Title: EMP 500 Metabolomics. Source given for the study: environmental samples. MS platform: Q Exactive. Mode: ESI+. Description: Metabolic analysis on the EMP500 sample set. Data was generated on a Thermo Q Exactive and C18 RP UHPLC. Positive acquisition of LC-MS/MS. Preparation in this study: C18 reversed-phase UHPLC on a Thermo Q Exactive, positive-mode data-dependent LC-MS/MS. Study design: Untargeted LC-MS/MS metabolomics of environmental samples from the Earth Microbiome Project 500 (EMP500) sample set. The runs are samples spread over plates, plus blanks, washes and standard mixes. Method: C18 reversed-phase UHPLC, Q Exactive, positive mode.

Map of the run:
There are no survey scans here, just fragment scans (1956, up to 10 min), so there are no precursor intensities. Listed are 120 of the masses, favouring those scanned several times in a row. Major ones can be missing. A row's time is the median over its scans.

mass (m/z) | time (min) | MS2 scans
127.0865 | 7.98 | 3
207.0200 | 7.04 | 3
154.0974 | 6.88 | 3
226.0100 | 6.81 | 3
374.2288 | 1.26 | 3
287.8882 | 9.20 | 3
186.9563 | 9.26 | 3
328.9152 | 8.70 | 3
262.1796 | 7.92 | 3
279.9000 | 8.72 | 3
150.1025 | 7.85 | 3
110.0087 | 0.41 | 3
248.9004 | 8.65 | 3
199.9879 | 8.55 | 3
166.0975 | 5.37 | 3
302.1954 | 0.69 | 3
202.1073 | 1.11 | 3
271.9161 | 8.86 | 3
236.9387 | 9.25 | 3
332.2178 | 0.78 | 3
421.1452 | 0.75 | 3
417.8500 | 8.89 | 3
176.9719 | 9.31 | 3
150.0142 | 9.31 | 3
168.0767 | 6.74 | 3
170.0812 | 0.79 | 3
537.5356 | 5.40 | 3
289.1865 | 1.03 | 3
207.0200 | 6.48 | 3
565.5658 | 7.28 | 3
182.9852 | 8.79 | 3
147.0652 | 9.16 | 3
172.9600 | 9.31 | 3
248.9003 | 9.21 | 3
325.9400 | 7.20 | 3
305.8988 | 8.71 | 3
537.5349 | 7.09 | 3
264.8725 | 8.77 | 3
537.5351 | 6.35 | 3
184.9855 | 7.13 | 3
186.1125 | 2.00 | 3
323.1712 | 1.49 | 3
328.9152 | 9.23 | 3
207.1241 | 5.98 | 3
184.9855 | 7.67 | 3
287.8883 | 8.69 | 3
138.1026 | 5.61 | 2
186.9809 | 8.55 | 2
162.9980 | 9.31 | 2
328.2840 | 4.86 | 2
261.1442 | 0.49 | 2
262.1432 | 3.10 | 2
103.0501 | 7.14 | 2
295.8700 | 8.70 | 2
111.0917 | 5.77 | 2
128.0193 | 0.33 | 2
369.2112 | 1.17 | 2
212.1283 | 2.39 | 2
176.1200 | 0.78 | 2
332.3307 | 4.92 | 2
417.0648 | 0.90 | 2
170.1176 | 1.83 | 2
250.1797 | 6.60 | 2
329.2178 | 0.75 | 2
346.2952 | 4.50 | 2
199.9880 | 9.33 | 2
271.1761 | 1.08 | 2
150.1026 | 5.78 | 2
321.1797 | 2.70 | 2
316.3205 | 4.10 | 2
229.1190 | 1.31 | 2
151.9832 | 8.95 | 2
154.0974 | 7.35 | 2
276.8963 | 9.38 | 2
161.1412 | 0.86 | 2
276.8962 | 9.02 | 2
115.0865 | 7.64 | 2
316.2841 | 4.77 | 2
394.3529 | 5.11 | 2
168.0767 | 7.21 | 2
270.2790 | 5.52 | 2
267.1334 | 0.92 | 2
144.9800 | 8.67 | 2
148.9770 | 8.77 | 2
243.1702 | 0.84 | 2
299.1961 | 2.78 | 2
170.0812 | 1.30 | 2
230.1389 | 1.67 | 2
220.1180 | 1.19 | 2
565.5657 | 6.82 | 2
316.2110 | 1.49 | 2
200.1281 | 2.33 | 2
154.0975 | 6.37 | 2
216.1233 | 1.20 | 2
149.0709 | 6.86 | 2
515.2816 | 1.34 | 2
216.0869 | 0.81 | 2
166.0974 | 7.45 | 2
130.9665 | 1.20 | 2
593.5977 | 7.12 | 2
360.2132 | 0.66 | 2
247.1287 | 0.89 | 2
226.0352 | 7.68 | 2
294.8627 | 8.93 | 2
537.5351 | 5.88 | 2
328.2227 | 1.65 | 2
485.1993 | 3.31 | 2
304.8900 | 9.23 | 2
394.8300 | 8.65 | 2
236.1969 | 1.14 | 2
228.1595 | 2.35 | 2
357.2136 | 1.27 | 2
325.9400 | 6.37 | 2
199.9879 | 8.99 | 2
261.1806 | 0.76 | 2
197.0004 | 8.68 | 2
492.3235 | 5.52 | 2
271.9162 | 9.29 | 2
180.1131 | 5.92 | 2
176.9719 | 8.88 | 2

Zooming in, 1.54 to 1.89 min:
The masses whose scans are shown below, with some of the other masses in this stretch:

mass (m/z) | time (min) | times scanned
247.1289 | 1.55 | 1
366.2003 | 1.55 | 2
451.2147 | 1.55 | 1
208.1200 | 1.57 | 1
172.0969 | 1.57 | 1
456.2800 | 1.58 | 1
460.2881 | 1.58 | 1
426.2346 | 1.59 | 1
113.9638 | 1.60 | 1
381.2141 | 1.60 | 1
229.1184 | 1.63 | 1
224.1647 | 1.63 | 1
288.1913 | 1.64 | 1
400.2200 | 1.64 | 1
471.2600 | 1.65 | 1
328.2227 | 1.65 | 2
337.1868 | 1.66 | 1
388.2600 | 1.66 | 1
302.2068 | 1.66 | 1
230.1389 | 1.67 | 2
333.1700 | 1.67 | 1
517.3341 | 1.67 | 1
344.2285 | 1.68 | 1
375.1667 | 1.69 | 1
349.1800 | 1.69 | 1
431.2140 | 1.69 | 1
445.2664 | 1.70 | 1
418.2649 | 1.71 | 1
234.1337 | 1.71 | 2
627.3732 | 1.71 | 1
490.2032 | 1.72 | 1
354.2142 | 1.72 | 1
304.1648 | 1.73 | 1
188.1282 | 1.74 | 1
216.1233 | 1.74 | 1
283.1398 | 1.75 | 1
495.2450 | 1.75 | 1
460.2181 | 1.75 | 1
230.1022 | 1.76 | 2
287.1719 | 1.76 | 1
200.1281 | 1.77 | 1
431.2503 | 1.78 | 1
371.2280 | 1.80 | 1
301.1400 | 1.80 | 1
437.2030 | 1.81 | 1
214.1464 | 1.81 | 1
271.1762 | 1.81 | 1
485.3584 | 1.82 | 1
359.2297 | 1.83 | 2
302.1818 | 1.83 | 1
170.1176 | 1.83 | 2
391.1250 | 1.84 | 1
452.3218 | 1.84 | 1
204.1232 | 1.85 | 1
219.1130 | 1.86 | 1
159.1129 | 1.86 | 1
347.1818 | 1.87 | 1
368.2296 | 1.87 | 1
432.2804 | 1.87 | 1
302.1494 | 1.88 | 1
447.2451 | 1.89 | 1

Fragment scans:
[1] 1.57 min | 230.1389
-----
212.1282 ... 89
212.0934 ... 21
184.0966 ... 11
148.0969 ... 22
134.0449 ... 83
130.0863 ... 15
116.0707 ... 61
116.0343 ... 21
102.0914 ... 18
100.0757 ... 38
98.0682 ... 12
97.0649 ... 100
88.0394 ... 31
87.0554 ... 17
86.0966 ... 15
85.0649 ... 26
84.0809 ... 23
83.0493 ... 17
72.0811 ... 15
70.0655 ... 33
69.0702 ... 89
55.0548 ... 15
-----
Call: Ion C11H20NO4+, likely [M+H]+ of C11H19NO4; structure open. Likely class: Carboxylic acids and derivatives.
Peak formulas, by exact mass:
- 55.0548: C4H7+ (C7H13NO4 lost)
- 69.0702: C5H9+ (C6H11NO4 lost)
- 70.0655: C4H8N+ (C7H12O4 lost)
- 72.0811: C4H10N+ (C7H10O4 lost)
- 83.0493: C5H7O+ (C6H13NO3 lost)
- 84.0809: C5H10N+ (C6H10O4 lost)
- 85.0649: C5H9O+ (C6H11NO3 lost)
- 86.0966: C5H12N+ (C6H8O4 lost)
- 88.0394: C3H6NO2+ (C8H14O2 lost)
- 97.0649: C6H9O+ (C5H11NO3 lost)
- 100.0757: C5H10NO+ (C6H10O3 lost)
- 102.0914: C5H12NO+ (C6H8O3 lost)
- 116.0343: C4H6NO3+ (C7H14O lost)
- 116.0707: C5H10NO2+ (C6H10O2 lost)
- 130.0863: C6H12NO2+ (C5H8O2 lost)
- 134.0449: C4H8NO4+ (C7H12 lost)
- 148.0969: C6H14NO3+ (C5H6O lost)
- 184.0966: C9H14NO3+ (C2H6O lost)
- 212.1282: C11H18NO3+ (H2O lost)

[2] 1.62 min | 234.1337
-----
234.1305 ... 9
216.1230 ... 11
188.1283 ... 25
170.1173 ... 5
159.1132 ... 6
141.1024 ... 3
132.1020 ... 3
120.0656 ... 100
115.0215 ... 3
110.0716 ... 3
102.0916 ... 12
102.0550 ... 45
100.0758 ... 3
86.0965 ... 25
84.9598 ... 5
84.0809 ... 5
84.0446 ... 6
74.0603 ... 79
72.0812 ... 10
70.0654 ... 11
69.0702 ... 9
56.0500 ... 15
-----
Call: Ion C10H20NO5+, likely [M+H]+ of C10H19NO5; structure open. Likely class: Carboxylic acids and derivatives.
Chance of each structure for C10H19NO5 [M+H]+:
- CC(O)C(NC(=O)CCCCCO)C(=O)O (in silico) 0.11
- CCCC(O)CC(=O)NC(C(=O)O)C(C)O (in silico) 0.05
- something else 0.84
Peak formulas, by exact mass:
- 56.0500: C3H6N+ (C7H14O5 lost)
- 69.0702: C5H9+ (C5H11NO5 lost)
- 70.0654: C4H8N+ (C6H12O5 lost)
- 72.0812: C4H10N+ (C6H10O5 lost)
- 74.0603: C3H8NO+ (C7H12O4 lost)
- 84.0446: C4H6NO+ (C6H14O4 lost)
- 84.0809: C5H10N+ (C5H10O5 lost)
- 86.0965: C5H12N+ (C5H8O5 lost)
- 102.0550: C4H8NO2+ (C6H12O3 lost)
- 102.0916: C5H12NO+ (C5H8O4 lost)
- 120.0656: C4H10NO3+ (C6H10O2 lost)
- 170.1173: C9H16NO2+ (CH2O2 + H2O lost)
- 188.1283: C9H18NO3+ (CH2O2 lost)
- 216.1230: C10H18NO4+ (H2O lost)

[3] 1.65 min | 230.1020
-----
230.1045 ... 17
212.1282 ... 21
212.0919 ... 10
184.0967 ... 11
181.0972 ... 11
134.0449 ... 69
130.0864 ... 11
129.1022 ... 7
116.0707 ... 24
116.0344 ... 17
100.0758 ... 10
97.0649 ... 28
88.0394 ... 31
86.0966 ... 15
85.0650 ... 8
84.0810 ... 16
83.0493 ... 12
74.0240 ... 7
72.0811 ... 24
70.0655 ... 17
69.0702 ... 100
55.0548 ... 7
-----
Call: Ion C10H16NO5+, likely [M+H]+ of C10H15NO5; structure open. Likely class: Carboxylic acids and derivatives.
Chance of each structure for C10H15NO5 [M+H]+:
- CCCC=CC(=O)NC(CC(=O)O)C(=O)O (in silico) 0.13
- 2-(cyclopentanecarbonylamino)butanedioic acid, O=C(O)CC(NC(=O)C1CCCC1)C(=O)O 0.11
- 2-[[(E)-4-methylpent-2-enoyl]amino]butanedioic acid, CC(C)C=CC(=O)NC(CC(=O)O)C(=O)O 0.03
- something else 0.73
Peak formulas, by exact mass:
- 55.0548: C4H7+ (C6H9NO5 lost)
- 69.0702: C5H9+ (C5H7NO5 lost)
- 70.0655: C4H8N+ (C6H8O5 lost)
- 72.0811: C4H10N+ (C6H6O5 lost)
- 74.0240: C2H4NO2+ (C8H12O3 lost)
- 83.0493: C5H7O+ (C5H9NO4 lost)
- 84.0810: C5H10N+ (C5H6O5 lost)
- 85.0650: C5H9O+ (C5H7NO4 lost)
- 86.0966: C5H12N+ (C5H4O5 lost)
- 88.0394: C3H6NO2+ (C7H10O3 lost)
- 97.0649: C6H9O+ (C4H7NO4 lost)
- 100.0758: C5H10NO+ (C5H6O4 lost)
- 116.0344: C4H6NO3+ (C6H10O2 lost)
- 116.0707: C5H10NO2+ (C5H6O3 lost)
- 130.0864: C6H12NO2+ (C4H4O3 lost)
- 134.0449: C4H8NO4+ (C6H8O lost)
- 184.0967: C9H14NO3+ (CH2O2 lost)
- 212.0919: C10H14NO4+ (H2O lost)
- 230.1045: C10H16NO5+ precursor

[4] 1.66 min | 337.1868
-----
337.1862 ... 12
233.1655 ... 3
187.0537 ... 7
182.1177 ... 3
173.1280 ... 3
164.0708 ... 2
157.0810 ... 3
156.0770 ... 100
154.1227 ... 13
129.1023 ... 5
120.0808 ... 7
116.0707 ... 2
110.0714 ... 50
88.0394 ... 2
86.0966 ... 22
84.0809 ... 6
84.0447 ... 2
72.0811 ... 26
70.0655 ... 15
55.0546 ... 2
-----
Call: Ion C16H25N4O4+, likely [M+H]+ of C16H24N4O4; structure open. Likely class: Carboxylic acids and derivatives.
Peak formulas, by exact mass:
- 70.0655: C4H8N+
- 72.0811: C4H10N+
- 84.0809: C5H10N+
- 86.0966: C5H12N+
- 110.0714: C5H8N3+
- 120.0808: C8H10N+
- 129.1023: C6H13N2O+
- 154.1227: C9H16NO+ (C7H9N3O3 lost)
- 156.0770: C6H10N3O2+ (C10H15NO2 lost)
- 337.1862: C16H25N4O4+ precursor

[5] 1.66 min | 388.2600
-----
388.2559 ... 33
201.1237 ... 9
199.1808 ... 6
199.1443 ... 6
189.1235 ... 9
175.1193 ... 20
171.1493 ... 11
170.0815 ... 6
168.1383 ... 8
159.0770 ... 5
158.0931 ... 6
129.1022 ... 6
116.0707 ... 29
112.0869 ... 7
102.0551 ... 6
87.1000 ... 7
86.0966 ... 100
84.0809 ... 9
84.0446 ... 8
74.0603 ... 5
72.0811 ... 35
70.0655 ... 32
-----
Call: Fragments with one fitting formula: 170.0815 C8H12NO3+, 116.0707 C5H10NO2+, 112.0869 C5H10N3+, 102.0551 C4H8NO2+, 86.0966 C5H12N+, 84.0809 C5H10N+, 84.0446 C4H6NO+, 72.0811 C4H10N+, 70.0655 C4H8N+. Tentative formulas, best first: C22H34N3O3+, score 0.29.

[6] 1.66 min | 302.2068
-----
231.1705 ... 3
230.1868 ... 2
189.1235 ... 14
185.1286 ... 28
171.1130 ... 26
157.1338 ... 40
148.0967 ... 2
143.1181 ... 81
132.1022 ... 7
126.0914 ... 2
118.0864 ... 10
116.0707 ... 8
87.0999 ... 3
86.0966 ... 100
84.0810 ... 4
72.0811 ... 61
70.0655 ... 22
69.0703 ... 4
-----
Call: Ion C14H28N3O4+, likely [M+H]+ of C14H27N3O4; structure open.
Peak formulas, by exact mass:
- 69.0703: C5H9+
- 70.0655: C4H8N+
- 72.0811: C4H10N+
- 84.0810: C5H10N+
- 86.0966: C5H12N+
- 116.0707: C5H10NO2+ (C9H18N2O2 lost)
- 118.0864: C5H12NO2+ (C9H16N2O2 lost)
- 132.1022: C6H14NO2+ (C8H14N2O2 lost)
- 143.1181: C7H15N2O+ (C7H13NO3 lost)
- 157.1338: C8H17N2O+ (C6H11NO3 lost)
- 171.1130: C8H15N2O2+ (C6H13NO2 lost)
- 185.1286: C9H17N2O2+ (C5H11NO2 lost)
- 189.1235: C8H17N2O3+ (C6H11NO lost)

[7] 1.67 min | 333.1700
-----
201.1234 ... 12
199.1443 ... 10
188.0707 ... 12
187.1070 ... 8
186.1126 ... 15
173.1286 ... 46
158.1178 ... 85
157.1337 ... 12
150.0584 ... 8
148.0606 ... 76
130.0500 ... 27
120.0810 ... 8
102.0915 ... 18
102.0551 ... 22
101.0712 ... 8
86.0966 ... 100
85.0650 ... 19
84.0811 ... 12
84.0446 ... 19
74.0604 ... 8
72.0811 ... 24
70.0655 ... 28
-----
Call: Fragments with one fitting formula: 158.1178 C8H16NO2+, 157.1337 C8H17N2O+, 130.0500 C5H8NO3+, 120.0810 C8H10N+, 102.0915 C5H12NO+, 102.0551 C4H8NO2+, 101.0712 C4H9N2O+, 86.0966 C5H12N+, 85.0650 C5H9O+, 84.0811 C5H10N+, 84.0446 C4H6NO+, 74.0604 C3H8NO+, 72.0811 C4H10N+, 70.0655 C4H8N+.

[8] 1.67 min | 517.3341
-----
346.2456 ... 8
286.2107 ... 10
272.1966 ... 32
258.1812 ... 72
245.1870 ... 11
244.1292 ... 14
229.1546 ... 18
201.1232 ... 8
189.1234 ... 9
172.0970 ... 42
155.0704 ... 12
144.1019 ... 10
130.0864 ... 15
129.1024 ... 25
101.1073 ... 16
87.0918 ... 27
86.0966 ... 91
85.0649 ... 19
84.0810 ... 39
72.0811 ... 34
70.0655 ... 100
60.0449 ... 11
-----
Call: Best ion formula, uncertain: C23H45N6O7+.
Peak formulas, by exact mass:
- 60.0449: C2H6NO+
- 70.0655: C4H8N+
- 72.0811: C4H10N+
- 84.0810: C5H10N+
- 85.0649: C5H9O+
- 86.0966: C5H12N+
- 87.0918: C4H11N2+
- 101.1073: C5H13N2+
- 129.1024: C6H13N2O+
- 130.0864: C6H12NO2+
- 144.1019: C7H14NO2+
- 155.0704: C8H11O3+
- 172.0970: C8H14NO3+
- 189.1234: C8H17N2O3+
- 201.1232: C9H17N2O3+
- 229.1546: C11H21N2O3+
- 244.1292: C10H18N3O4+
- 245.1870: C12H25N2O3+
- 258.1812: C12H24N3O3+
- 272.1966: C13H26N3O3+
- 346.2456: C15H32N5O4+ (C8H13NO3 lost)

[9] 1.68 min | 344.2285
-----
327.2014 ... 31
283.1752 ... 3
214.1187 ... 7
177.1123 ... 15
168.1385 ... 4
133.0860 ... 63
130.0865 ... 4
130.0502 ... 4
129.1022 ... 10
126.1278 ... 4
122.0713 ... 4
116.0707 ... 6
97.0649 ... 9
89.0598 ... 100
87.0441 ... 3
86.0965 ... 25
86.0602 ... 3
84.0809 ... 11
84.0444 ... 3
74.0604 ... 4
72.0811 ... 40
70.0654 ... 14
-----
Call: Composition C14H34NO8+; not identified further. Likely class: Organooxygen compounds.
Peak formulas, by exact mass:
- 89.0598: C4H9O2+
- 97.0649: C6H9O+
- 133.0860: C6H13O3+
- 168.1385: C10H18NO+
- 177.1123: C8H17O4+
- 327.2014: C14H31O8+ (NH3 lost)

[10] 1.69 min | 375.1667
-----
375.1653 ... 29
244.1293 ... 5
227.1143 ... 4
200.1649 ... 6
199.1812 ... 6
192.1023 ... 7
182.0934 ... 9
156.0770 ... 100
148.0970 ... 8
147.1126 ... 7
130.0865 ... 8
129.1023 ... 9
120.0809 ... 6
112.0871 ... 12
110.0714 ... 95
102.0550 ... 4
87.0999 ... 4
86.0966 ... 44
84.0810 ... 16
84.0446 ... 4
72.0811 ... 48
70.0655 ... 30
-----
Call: [M+H]+ of C18H22N4O5; a weak lead is CCOC(=O)NC(Cc1ccccc1)C(=O)NC(Cc1cnc[nH]1)C(=O)O or something close to it.
Peak formulas, by exact mass:
- 70.0655: C4H8N+
- 72.0811: C4H10N+
- 84.0446: C4H6NO+
- 84.0810: C5H10N+
- 86.0966: C5H12N+
- 102.0550: C4H8NO2+
- 110.0714: C5H8N3+
- 112.0871: C5H10N3+
- 120.0809: C8H10N+
- 129.1023: C6H13N2O+
- 130.0865: C6H12NO2+
- 147.1126: C6H15N2O2+
- 148.0970: C6H14NO3+
- 156.0770: C6H10N3O2+
- 182.0934: C8H12N3O2+ (C10H11NO3 lost)
- 192.1023: C11H14NO2+ (C7H9N3O3 lost)
- 227.1143: C9H15N4O3+ (C9H8O2 lost)
- 244.1293: C10H18N3O4+ (C8H5NO lost)
- 375.1653: C18H23N4O5+ precursor

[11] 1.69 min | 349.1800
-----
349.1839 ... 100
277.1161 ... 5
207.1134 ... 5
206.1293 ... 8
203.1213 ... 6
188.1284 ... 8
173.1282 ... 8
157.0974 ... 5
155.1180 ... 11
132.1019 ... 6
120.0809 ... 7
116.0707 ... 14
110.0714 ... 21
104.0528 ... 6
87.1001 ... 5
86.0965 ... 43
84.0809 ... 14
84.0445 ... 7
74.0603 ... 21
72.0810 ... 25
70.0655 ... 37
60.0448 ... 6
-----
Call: Neutral losses: C6H10O4 to 203.1213. Fragments with one fitting formula: 157.0974 C7H13N2O2+, 155.1180 C8H15N2O+, 120.0809 C8H10N+, 116.0707 C5H10NO2+, 110.0714 C5H8N3+, 86.0965 C5H12N+, 84.0809 C5H10N+, 84.0445 C4H6NO+, 74.0603 C3H8NO+, 72.0810 C4H10N+, 70.0655 C4H8N+, 60.0448 C2H6NO+.

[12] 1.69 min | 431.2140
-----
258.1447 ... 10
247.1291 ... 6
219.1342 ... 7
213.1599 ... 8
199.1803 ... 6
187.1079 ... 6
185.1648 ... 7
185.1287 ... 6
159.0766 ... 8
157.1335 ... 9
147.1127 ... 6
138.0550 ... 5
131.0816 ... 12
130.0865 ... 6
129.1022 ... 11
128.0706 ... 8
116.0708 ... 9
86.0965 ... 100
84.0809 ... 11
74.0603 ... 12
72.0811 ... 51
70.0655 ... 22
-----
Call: Best ion formula, uncertain: C18H31N4O8+. The call may need more than this one scan.
Peak formulas, by exact mass:
- 70.0655: C4H8N+
- 72.0811: C4H10N+
- 74.0603: C3H8NO+
- 84.0809: C5H10N+
- 86.0965: C5H12N+
- 116.0708: C5H10NO2+
- 128.0706: C6H10NO2+
- 129.1022: C6H13N2O+
- 130.0865: C6H12NO2+
- 131.0816: C5H11N2O2+
- 138.0550: C7H8NO2+
- 147.1127: C6H15N2O2+
- 157.1335: C8H17N2O+
- 159.0766: C6H11N2O3+
- 185.1287: C9H17N2O2+
- 185.1648: C10H21N2O+
- 187.1079: C8H15N2O3+
- 199.1803: C11H23N2O+
- 213.1599: C11H21N2O2+
- 219.1342: C9H19N2O4+
- 247.1291: C10H19N2O5+ (C8H12N2O3 lost)
- 258.1447: C11H20N3O4+ (C7H11NO4 lost)

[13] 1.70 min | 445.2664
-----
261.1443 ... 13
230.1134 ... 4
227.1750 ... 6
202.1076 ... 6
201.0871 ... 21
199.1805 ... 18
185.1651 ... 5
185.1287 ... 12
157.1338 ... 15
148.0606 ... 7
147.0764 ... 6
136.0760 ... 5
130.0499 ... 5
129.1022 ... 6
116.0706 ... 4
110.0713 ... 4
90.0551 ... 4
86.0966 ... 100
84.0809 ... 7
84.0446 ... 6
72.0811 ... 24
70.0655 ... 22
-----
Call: Ion C20H37N4O7+, likely [M+H]+ of C20H36N4O7; structure open.
Peak formulas, by exact mass:
- 70.0655: C4H8N+
- 72.0811: C4H10N+
- 84.0446: C4H6NO+
- 84.0809: C5H10N+
- 86.0966: C5H12N+
- 90.0551: C3H8NO2+
- 116.0706: C5H10NO2+
- 129.1022: C6H13N2O+
- 130.0499: C5H8NO3+
- 136.0760: C8H10NO+
- 147.0764: C5H11N2O3+
- 148.0606: C5H10NO4+
- 157.1338: C8H17N2O+
- 185.1287: C9H17N2O2+
- 185.1651: C10H21N2O+
- 199.1805: C11H23N2O+
- 201.0871: C8H13N2O4+
- 202.1076: C9H16NO4+
- 227.1750: C12H23N2O2+
- 261.1443: C11H21N2O5+ (C9H16N2O2 lost)

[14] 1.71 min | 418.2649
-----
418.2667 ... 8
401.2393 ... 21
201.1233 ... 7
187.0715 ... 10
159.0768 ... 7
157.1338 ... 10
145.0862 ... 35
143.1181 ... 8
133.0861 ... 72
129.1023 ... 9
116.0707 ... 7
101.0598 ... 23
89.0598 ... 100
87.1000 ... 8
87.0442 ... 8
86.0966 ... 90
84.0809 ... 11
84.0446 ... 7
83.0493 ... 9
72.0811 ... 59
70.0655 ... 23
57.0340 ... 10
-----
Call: Composition C17H40NO10+; not identified further.
Peak formulas, by exact mass:
- 57.0340: C3H5O+
- 83.0493: C5H7O+
- 87.0442: C4H7O2+
- 89.0598: C4H9O2+
- 101.0598: C5H9O2+
- 133.0861: C6H13O3+
- 145.0862: C7H13O3+
- 401.2393: C17H37O10+ (NH3 lost)
- 418.2667: C17H40NO10+ precursor

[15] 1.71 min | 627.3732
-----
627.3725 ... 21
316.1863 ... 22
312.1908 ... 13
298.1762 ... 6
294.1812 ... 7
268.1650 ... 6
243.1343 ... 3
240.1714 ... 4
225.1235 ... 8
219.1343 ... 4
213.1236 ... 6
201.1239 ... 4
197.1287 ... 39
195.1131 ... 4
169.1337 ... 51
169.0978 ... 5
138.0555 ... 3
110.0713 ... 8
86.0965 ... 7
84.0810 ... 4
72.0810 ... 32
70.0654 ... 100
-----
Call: Fragments with one fitting formula: 110.0713 C5H8N3+, 86.0965 C5H12N+, 72.0810 C4H10N+, 70.0654 C4H8N+.

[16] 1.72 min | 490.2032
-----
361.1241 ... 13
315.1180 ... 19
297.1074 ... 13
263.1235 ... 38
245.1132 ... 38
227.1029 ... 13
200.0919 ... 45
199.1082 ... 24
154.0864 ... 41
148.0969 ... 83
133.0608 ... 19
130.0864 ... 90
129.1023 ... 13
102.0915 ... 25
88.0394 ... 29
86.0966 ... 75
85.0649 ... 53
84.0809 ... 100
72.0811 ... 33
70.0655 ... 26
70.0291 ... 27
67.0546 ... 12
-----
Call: Fragments with one fitting formula: 154.0864 C8H12NO2+, 148.0969 C6H14NO3+, 130.0864 C6H12NO2+, 102.0915 C5H12NO+, 88.0394 C3H6NO2+, 86.0966 C5H12N+, 85.0649 C5H9O+, 84.0809 C5H10N+, 72.0811 C4H10N+, 70.0655 C4H8N+, 70.0291 C3H4NO+, 67.0546 C5H7+. Tentative formulas, best first: C20H32N3O11+, score 0.41.

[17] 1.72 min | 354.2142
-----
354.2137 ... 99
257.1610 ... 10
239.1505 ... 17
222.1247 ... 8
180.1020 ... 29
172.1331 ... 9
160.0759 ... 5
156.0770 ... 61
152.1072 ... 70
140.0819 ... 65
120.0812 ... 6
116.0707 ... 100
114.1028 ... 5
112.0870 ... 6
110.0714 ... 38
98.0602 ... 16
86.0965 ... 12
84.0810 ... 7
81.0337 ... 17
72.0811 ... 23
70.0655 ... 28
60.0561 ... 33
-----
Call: Elutes with scan 4, and together they fit one molecule, C16H24N4O4, as [M+H]+ there and [M+NH4]+ here. Going by this scan only: Fragments with one fitting formula: 152.1072 C9H14NO+, 140.0819 C6H10N3O+, 120.0812 C8H10N+, 116.0707 C5H10NO2+, 112.0870 C5H10N3+, 110.0714 C5H8N3+, 98.0602 C5H8NO+, 86.0965 C5H12N+, 84.0810 C5H10N+, 81.0337 C5H5O+, 72.0811 C4H10N+, 70.0655 C4H8N+. Tentative formulas, best first: C16H28N5O4+, score 0.18.

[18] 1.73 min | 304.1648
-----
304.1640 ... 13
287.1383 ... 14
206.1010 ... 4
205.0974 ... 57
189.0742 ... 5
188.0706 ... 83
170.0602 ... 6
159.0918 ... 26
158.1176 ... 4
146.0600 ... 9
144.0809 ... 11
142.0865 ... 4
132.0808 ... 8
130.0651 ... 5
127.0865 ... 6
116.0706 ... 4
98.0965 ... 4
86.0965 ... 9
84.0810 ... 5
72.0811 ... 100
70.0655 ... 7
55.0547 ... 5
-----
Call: Level 2: Val-trp | C16H21N3O3 | [M+H]+ | CC(C)C(N)C(=O)NC(Cc1c[nH]c2ccccc12)C(=O)O Regioisomers cannot be ruled out by MS2. (Carboxylic acids and derivatives).
Peak formulas, by exact mass:
- 55.0547: C4H7+
- 70.0655: C4H8N+
- 72.0811: C4H10N+ valine immonium
- 84.0810: C5H10N+
- 86.0965: C5H12N+
- 116.0706: C5H10NO2+ (C11H12N2O lost)
- 127.0865: C6H11N2O+ (C10H11NO2 lost)
- 130.0651: C9H8N+ indolylmethyl (quinolinium)
- 132.0808: C9H10N+ from *Cc1c[nH]c2ccccc12
- 144.0809: C10H10N+ (C6H12N2O3 lost)
- 146.0600: C9H8NO+ (C7H14N2O2 lost)
- 159.0918: C10H11N2+ tryptophan immonium
- 170.0602: C11H8NO+ (C5H14N2O2 lost)
- 188.0706: C11H10NO2+ from *C(Cc1c[nH]c2ccccc12)C(=O)O
- 205.0974: C11H13N2O2+ from *NC(Cc1c[nH]c2ccccc12)C(=O)O
- 287.1383: C16H19N2O3+ (NH3 lost)
- 304.1640: C16H22N3O3+ precursor

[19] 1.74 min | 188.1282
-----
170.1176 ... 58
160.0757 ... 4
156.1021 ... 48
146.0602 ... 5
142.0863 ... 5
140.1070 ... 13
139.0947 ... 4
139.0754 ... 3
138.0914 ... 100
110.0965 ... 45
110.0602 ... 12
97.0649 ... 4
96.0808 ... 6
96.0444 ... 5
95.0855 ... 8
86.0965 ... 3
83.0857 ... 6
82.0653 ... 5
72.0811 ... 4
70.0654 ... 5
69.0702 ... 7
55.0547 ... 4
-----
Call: Composition C9H18NO3+; not identified further.
Peak formulas, by exact mass:
- 69.0702: C5H9+ (C4H9NO3 lost)
- 70.0654: C4H8N+ (C5H10O3 lost)
- 82.0653: C5H8N+ (C4H10O3 lost)
- 83.0857: C6H11+ (C3H7NO3 lost)
- 95.0855: C7H11+ (C2H7NO3 lost)
- 96.0444: C5H6NO+
- 96.0808: C6H10N+ (C3H8O3 lost)
- 97.0649: C6H9O+ (C3H9NO2 lost)
- 110.0602: C6H8NO+
- 110.0965: C7H12N+ (C2H6O3 lost)
- 138.0914: C8H12NO+
- 140.1070: C8H14NO+ (CH4O2 lost)
- 142.0863: C7H12NO2+ (C2H6O lost)
- 156.1021: C8H14NO2+ (CH4O lost)
- 170.1176: C9H16NO2+ (H2O lost)

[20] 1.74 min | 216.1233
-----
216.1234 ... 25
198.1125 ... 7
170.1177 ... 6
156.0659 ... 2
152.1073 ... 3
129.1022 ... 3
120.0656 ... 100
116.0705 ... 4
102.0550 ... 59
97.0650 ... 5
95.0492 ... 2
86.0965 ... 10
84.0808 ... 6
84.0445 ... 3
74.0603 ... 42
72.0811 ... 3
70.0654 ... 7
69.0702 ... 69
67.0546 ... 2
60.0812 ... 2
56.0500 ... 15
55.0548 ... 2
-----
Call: Appears at about the same time as scan 2, and the two masses fit one molecule, C10H19NO5, as [M+H]+ there and [M+H-H2O]+ here. The ion is then C10H18NO4+.
Peak formulas, by exact mass:
- 56.0500: C3H6N+ (C7H12O4 lost)
- 69.0702: C5H9+ (C5H9NO4 lost)
- 74.0603: C3H8NO+ (C7H10O3 lost)
- 97.0650: C6H9O+ (C4H9NO3 lost)
- 102.0550: C4H8NO2+ (C6H10O2 lost)
- 120.0656: C4H10NO3+ (C6H8O lost)
- 152.1073: C9H14NO+ (CH2O2 + H2O lost)
- 170.1177: C9H16NO2+ (CH2O2 lost)
- 198.1125: C10H16NO3+ (H2O lost)
- 216.1234: C10H18NO4+ precursor

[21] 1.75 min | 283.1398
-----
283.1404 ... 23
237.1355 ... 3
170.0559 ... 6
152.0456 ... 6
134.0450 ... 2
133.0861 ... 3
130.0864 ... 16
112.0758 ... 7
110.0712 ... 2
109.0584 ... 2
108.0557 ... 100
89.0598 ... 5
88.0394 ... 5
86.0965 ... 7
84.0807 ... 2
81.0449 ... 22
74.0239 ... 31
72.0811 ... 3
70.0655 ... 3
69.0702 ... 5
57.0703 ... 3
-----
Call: Ion C12H19N4O4+, likely [M+H]+ of C12H18N4O4; structure open. Likely class: Carboxylic acids and derivatives.
Peak formulas, by exact mass:
- 69.0702: C5H9+
- 74.0239: C2H4NO2+
- 81.0449: C4H5N2+
- 86.0965: C5H12N+ (C7H7N3O4 lost)
- 88.0394: C3H6NO2+ (C9H13N3O2 lost)
- 89.0598: C4H9O2+ (C8H10N4O2 lost)
- 108.0557: C5H6N3+ (C7H13NO4 lost)
- 112.0758: C6H10NO+ (C6H9N3O3 lost)
- 130.0864: C6H12NO2+ (C6H7N3O2 lost)
- 152.0456: C6H6N3O2+ (C6H13NO2 lost)
- 170.0559: C6H8N3O3+ (C6H11NO lost)
- 283.1404: C12H19N4O4+ precursor

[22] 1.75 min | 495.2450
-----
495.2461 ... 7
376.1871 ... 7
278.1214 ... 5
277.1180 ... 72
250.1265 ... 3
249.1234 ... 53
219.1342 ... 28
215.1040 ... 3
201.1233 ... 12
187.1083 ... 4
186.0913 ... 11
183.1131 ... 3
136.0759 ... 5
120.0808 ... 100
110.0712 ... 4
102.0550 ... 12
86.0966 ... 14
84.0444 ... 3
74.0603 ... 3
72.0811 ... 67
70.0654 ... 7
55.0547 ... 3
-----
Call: Ion C23H35N4O8+, likely [M+H]+ of C23H34N4O8; structure open.
Peak formulas, by exact mass:
- 70.0654: C4H8N+
- 72.0811: C4H10N+
- 86.0966: C5H12N+
- 102.0550: C4H8NO2+
- 110.0712: C5H8N3+
- 120.0808: C8H10N+
- 136.0759: C8H10NO+
- 186.0913: C12H12NO+
- 187.1083: C8H15N2O3+
- 201.1233: C9H17N2O3+
- 219.1342: C9H19N2O4+
- 249.1234: C13H17N2O3+
- 277.1180: C14H17N2O4+
- 376.1871: C19H26N3O5+ (C4H9NO3 lost)
- 495.2461: C23H35N4O8+ precursor

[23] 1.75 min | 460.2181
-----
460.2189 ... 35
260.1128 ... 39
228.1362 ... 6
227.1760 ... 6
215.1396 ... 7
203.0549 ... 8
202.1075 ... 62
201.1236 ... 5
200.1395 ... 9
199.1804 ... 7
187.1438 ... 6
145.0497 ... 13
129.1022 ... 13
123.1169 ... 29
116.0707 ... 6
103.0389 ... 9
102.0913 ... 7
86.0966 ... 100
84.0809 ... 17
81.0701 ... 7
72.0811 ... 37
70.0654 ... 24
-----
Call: Best ion formula, uncertain: C25H31N3NaO4+. This scan alone may not settle the call.
Chance of each structure for C25H31N3O4 [M+Na]+:
- Dicoumaroyl Spermidine, O=C(C=Cc1ccc(O)cc1)NCCCCNCCCNC(=O)C=Cc1ccc(O)cc1 0.10
- O=C1CC(c2ccc(O)cc2)NCCCN(C(=O)C=Cc2ccc(O)cc2)CCCCN1 0.09
- Lunarine, O=C1CCC23C=CC(=O)NCCCCNCCCNC(=O)C=Cc4ccc(c2c4)OC3C1 0.06
- something else 0.75
Peak formulas, by exact mass:
- 70.0654: C4H8N+
- 72.0811: C4H10N+
- 81.0701: C6H9+
- 84.0809: C5H10N+
- 86.0966: C5H12N+
- 102.0913: C5H12NO+
- 103.0389: C4H7O3+
- 116.0707: C5H10NO2+
- 123.1169: C9H15+
- 129.1022: C6H13N2O+
- 145.0497: C6H9O4+
- 187.1438: C9H19N2O2+
- 199.1804: C11H23N2O+
- 200.1395: C9H18N3O2+
- 201.1236: C9H17N2O3+
- 202.1075: C9H16NO4+
- 215.1396: C10H19N2O3+
- 227.1760: C12H23N2O2+
- 228.1362: C13H19NNaO+
- 260.1128: C12H17N2NaO3+•
- 460.2189: C25H31N3NaO4+ precursor

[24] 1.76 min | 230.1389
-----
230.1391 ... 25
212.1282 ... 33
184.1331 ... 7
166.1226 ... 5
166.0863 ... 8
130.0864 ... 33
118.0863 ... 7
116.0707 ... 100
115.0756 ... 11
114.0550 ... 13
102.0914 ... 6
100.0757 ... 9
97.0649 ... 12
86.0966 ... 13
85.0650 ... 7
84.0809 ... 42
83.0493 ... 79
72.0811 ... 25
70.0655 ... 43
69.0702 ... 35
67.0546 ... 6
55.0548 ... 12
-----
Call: Ion C11H20NO4+, likely [M+H]+ of C11H19NO4; structure open. Likely class: Carboxylic acids and derivatives.
Chance of each structure for C11H19NO4 [M+H]+:
- CCCC(O)CC(=O)N1CCCC1C(=O)O (in silico) 0.19
- 1-(6-hydroxyhexanoyl)pyrrolidine-2-carboxylic acid, O=C(O)C1CCCN1C(=O)CCCCCO 0.05
- something else 0.76
Peak formulas, by exact mass:
- 55.0548: C4H7+ (C7H13NO4 lost)
- 67.0546: C5H7+ (C6H13NO4 lost)
- 69.0702: C5H9+ (C6H11NO4 lost)
- 70.0655: C4H8N+ (C7H12O4 lost)
- 72.0811: C4H10N+ (C7H10O4 lost)
- 83.0493: C5H7O+ (C6H13NO3 lost)
- 84.0809: C5H10N+ (C6H10O4 lost)
- 85.0650: C5H9O+ (C6H11NO3 lost)
- 86.0966: C5H12N+ (C6H8O4 lost)
- 97.0649: C6H9O+ (C5H11NO3 lost)
- 100.0757: C5H10NO+ (C6H10O3 lost)
- 102.0914: C5H12NO+ (C6H8O3 lost)
- 114.0550: C5H8NO2+ (C6H12O2 lost)
- 115.0756: C6H11O2+ (C5H9NO2 lost)
- 116.0707: C5H10NO2+ (C6H10O2 lost)
- 118.0863: C5H12NO2+ (C6H8O2 lost)
- 130.0864: C6H12NO2+ (C5H8O2 lost)
- 166.0863: C9H12NO2+
- 166.1226: C10H16NO+ (CH2O2 + H2O lost)
- 184.1331: C10H18NO2+ (CH2O2 lost)
- 212.1282: C11H18NO3+ (H2O lost)
- 230.1391: C11H20NO4+ precursor

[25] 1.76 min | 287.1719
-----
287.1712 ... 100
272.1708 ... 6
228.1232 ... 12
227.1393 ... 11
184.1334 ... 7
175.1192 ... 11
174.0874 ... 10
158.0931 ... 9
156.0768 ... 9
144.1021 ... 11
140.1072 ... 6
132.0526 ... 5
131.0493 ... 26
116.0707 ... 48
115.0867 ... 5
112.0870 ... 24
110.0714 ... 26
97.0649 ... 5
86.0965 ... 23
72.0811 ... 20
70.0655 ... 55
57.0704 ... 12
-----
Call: Ion C12H23N4O4+, likely [M+H]+ of C12H22N4O4; structure open. Likely class: Carboxylic acids and derivatives.
Peak formulas, by exact mass:
- 57.0704: C4H9+
- 70.0655: C4H8N+
- 72.0811: C4H10N+
- 86.0965: C5H12N+
- 97.0649: C6H9O+ (C6H14N4O3 lost)
- 110.0714: C5H8N3+ (C7H15NO4 lost)
- 112.0870: C5H10N3+ (C7H13NO4 lost)
- 115.0867: C5H11N2O+ (C7H12N2O3 lost)
- 116.0707: C5H10NO2+ (C7H13N3O2 lost)
- 131.0493: C9H7O+
- 140.1072: C8H14NO+ (C4H9N3O3 lost)
- 144.1021: C7H14NO2+ (C5H9N3O2 lost)
- 156.0768: C6H10N3O2+ (C6H13NO2 lost)
- 158.0931: C6H12N3O2+ (C6H11NO2 lost)
- 174.0874: C6H12N3O3+ (C6H11NO lost)
- 175.1192: C6H15N4O2+ (C6H8O2 lost)
- 184.1334: C10H18NO2+ (C2H5N3O2 lost)
- 227.1393: C11H19N2O3+ (CH4N2O lost)
- 228.1232: C11H18NO4+ (CH5N3 lost)
- 287.1712: C12H23N4O4+ precursor

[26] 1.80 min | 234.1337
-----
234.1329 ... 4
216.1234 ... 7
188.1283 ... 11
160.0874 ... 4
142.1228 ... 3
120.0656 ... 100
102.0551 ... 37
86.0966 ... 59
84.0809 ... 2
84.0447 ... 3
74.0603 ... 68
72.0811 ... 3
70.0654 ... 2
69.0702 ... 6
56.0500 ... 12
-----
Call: Ion C10H20NO5+, likely [M+H]+ of C10H19NO5; structure open. Likely class: Carboxylic acids and derivatives.
Chance of each structure for C10H19NO5 [M+H]+:
- CC(O)C(NC(=O)CCCCCO)C(=O)O (in silico) 0.11
- CCCC(O)CC(=O)NC(C(=O)O)C(C)O (in silico) 0.05
- something else 0.84
Peak formulas, by exact mass:
- 56.0500: C3H6N+ (C7H14O5 lost)
- 69.0702: C5H9+ (C5H11NO5 lost)
- 74.0603: C3H8NO+ (C7H12O4 lost)
- 86.0966: C5H12N+ (C5H8O5 lost)
- 102.0551: C4H8NO2+ (C6H12O3 lost)
- 120.0656: C4H10NO3+ (C6H10O2 lost)
- 188.1283: C9H18NO3+ (CH2O2 lost)
- 216.1234: C10H18NO4+ (H2O lost)
- 234.1329: C10H20NO5+ precursor

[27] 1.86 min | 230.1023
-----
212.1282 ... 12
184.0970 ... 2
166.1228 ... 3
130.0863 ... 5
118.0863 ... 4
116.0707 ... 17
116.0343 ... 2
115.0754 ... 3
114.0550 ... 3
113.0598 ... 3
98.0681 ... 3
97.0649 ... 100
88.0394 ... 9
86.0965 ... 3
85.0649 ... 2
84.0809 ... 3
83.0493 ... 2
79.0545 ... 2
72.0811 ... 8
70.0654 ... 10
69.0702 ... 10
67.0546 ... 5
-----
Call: Ion C10H16NO5+, likely [M+H]+ of C10H15NO5; structure open. Likely class: Carboxylic acids and derivatives.
Chance of each structure for C10H15NO5 [M+H]+:
- CCCC=CC(=O)NC(CC(=O)O)C(=O)O (in silico) 0.20
- something else 0.80
Peak formulas, by exact mass:
- 67.0546: C5H7+ (C5H9NO5 lost)
- 69.0702: C5H9+ (C5H7NO5 lost)
- 70.0654: C4H8N+ (C6H8O5 lost)
- 72.0811: C4H10N+ (C6H6O5 lost)
- 88.0394: C3H6NO2+ (C7H10O3 lost)
- 97.0649: C6H9O+ (C4H7NO4 lost)
- 116.0707: C5H10NO2+ (C5H6O3 lost)
- 118.0863: C5H12NO2+ (C5H4O3 lost)
- 130.0863: C6H12NO2+ (C4H4O3 lost)

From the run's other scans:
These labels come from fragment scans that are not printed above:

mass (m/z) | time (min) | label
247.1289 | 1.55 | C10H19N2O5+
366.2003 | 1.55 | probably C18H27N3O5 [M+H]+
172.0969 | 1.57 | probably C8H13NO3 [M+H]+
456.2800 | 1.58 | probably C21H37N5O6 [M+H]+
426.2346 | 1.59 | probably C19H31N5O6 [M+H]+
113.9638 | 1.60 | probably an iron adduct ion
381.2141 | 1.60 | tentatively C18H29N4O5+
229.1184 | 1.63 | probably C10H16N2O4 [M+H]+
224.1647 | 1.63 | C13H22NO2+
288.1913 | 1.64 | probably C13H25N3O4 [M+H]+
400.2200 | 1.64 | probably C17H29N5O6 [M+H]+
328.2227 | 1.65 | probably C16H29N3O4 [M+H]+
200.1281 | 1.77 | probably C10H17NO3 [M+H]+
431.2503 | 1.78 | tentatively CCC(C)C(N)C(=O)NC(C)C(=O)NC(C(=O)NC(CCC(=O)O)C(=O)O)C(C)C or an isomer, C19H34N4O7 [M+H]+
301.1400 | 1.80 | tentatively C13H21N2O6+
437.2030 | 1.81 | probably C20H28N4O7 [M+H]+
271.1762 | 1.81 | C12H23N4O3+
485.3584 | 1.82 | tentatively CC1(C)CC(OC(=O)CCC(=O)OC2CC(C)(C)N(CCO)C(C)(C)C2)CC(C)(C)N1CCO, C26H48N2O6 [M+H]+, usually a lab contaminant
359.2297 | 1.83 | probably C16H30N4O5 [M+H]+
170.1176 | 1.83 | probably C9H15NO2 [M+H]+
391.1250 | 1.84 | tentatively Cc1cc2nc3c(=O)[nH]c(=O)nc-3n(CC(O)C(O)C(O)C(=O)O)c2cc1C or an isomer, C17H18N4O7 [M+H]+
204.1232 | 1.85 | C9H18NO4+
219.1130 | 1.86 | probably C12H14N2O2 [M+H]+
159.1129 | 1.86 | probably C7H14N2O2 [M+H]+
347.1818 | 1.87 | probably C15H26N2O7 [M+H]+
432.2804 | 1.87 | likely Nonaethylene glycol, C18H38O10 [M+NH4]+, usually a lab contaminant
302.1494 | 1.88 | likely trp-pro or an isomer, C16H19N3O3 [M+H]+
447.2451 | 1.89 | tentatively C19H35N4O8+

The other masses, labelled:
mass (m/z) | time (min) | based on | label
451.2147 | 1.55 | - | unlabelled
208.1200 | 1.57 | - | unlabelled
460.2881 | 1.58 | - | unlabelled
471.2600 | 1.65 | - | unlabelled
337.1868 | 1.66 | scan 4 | probably C16H24N4O4 [M+H]+
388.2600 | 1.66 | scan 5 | unlabelled
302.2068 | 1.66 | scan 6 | probably C14H27N3O4 [M+H]+
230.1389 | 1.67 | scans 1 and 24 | probably C11H19NO4 [M+H]+
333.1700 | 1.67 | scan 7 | unlabelled
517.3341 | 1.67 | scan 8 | tentatively C23H45N6O7+
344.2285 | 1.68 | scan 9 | C14H34NO8+
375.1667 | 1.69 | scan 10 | tentatively CCOC(=O)NC(Cc1ccccc1)C(=O)NC(Cc1cnc[nH]1)C(=O)O or an isomer, C18H22N4O5 [M+H]+
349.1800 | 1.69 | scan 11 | unlabelled
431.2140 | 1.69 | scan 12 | tentatively C18H31N4O8+
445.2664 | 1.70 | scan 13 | probably C20H36N4O7 [M+H]+
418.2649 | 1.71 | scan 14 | C17H40NO10+
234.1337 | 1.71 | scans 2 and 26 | probably C10H19NO5 [M+H]+
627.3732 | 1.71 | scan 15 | unlabelled
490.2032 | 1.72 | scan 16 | unlabelled
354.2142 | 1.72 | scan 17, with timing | probably [M+NH4]+ of the molecule that gives 337.1868 (C16H24N4O4)
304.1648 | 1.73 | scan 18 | putatively Val-trp, C16H21N3O3 [M+H]+
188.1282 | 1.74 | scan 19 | C9H18NO3+
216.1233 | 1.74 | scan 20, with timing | probably [M+H-H2O]+ of the molecule that gives 234.1337 (C10H19NO5)
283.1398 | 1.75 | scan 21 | probably C12H18N4O4 [M+H]+
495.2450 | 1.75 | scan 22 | probably C23H34N4O8 [M+H]+
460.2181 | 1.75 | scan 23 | tentatively C25H31N3NaO4+
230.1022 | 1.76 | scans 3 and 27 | probably C10H15NO5 [M+H]+
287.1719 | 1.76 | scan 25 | probably C12H22N4O4 [M+H]+
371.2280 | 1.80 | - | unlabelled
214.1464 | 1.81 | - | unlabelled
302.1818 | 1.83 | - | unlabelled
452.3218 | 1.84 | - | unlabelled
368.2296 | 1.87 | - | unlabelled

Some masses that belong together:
- At 1.66 min, 2 masses probably come from one molecule, C16H24N4O4: 337.1868 [M+H]+ and 354.2142 [M+NH4]+.
- At 1.71 min, 2 masses probably come from one molecule, C10H19NO5: 234.1337 [M+H]+ and 216.1233 [M+H-H2O]+.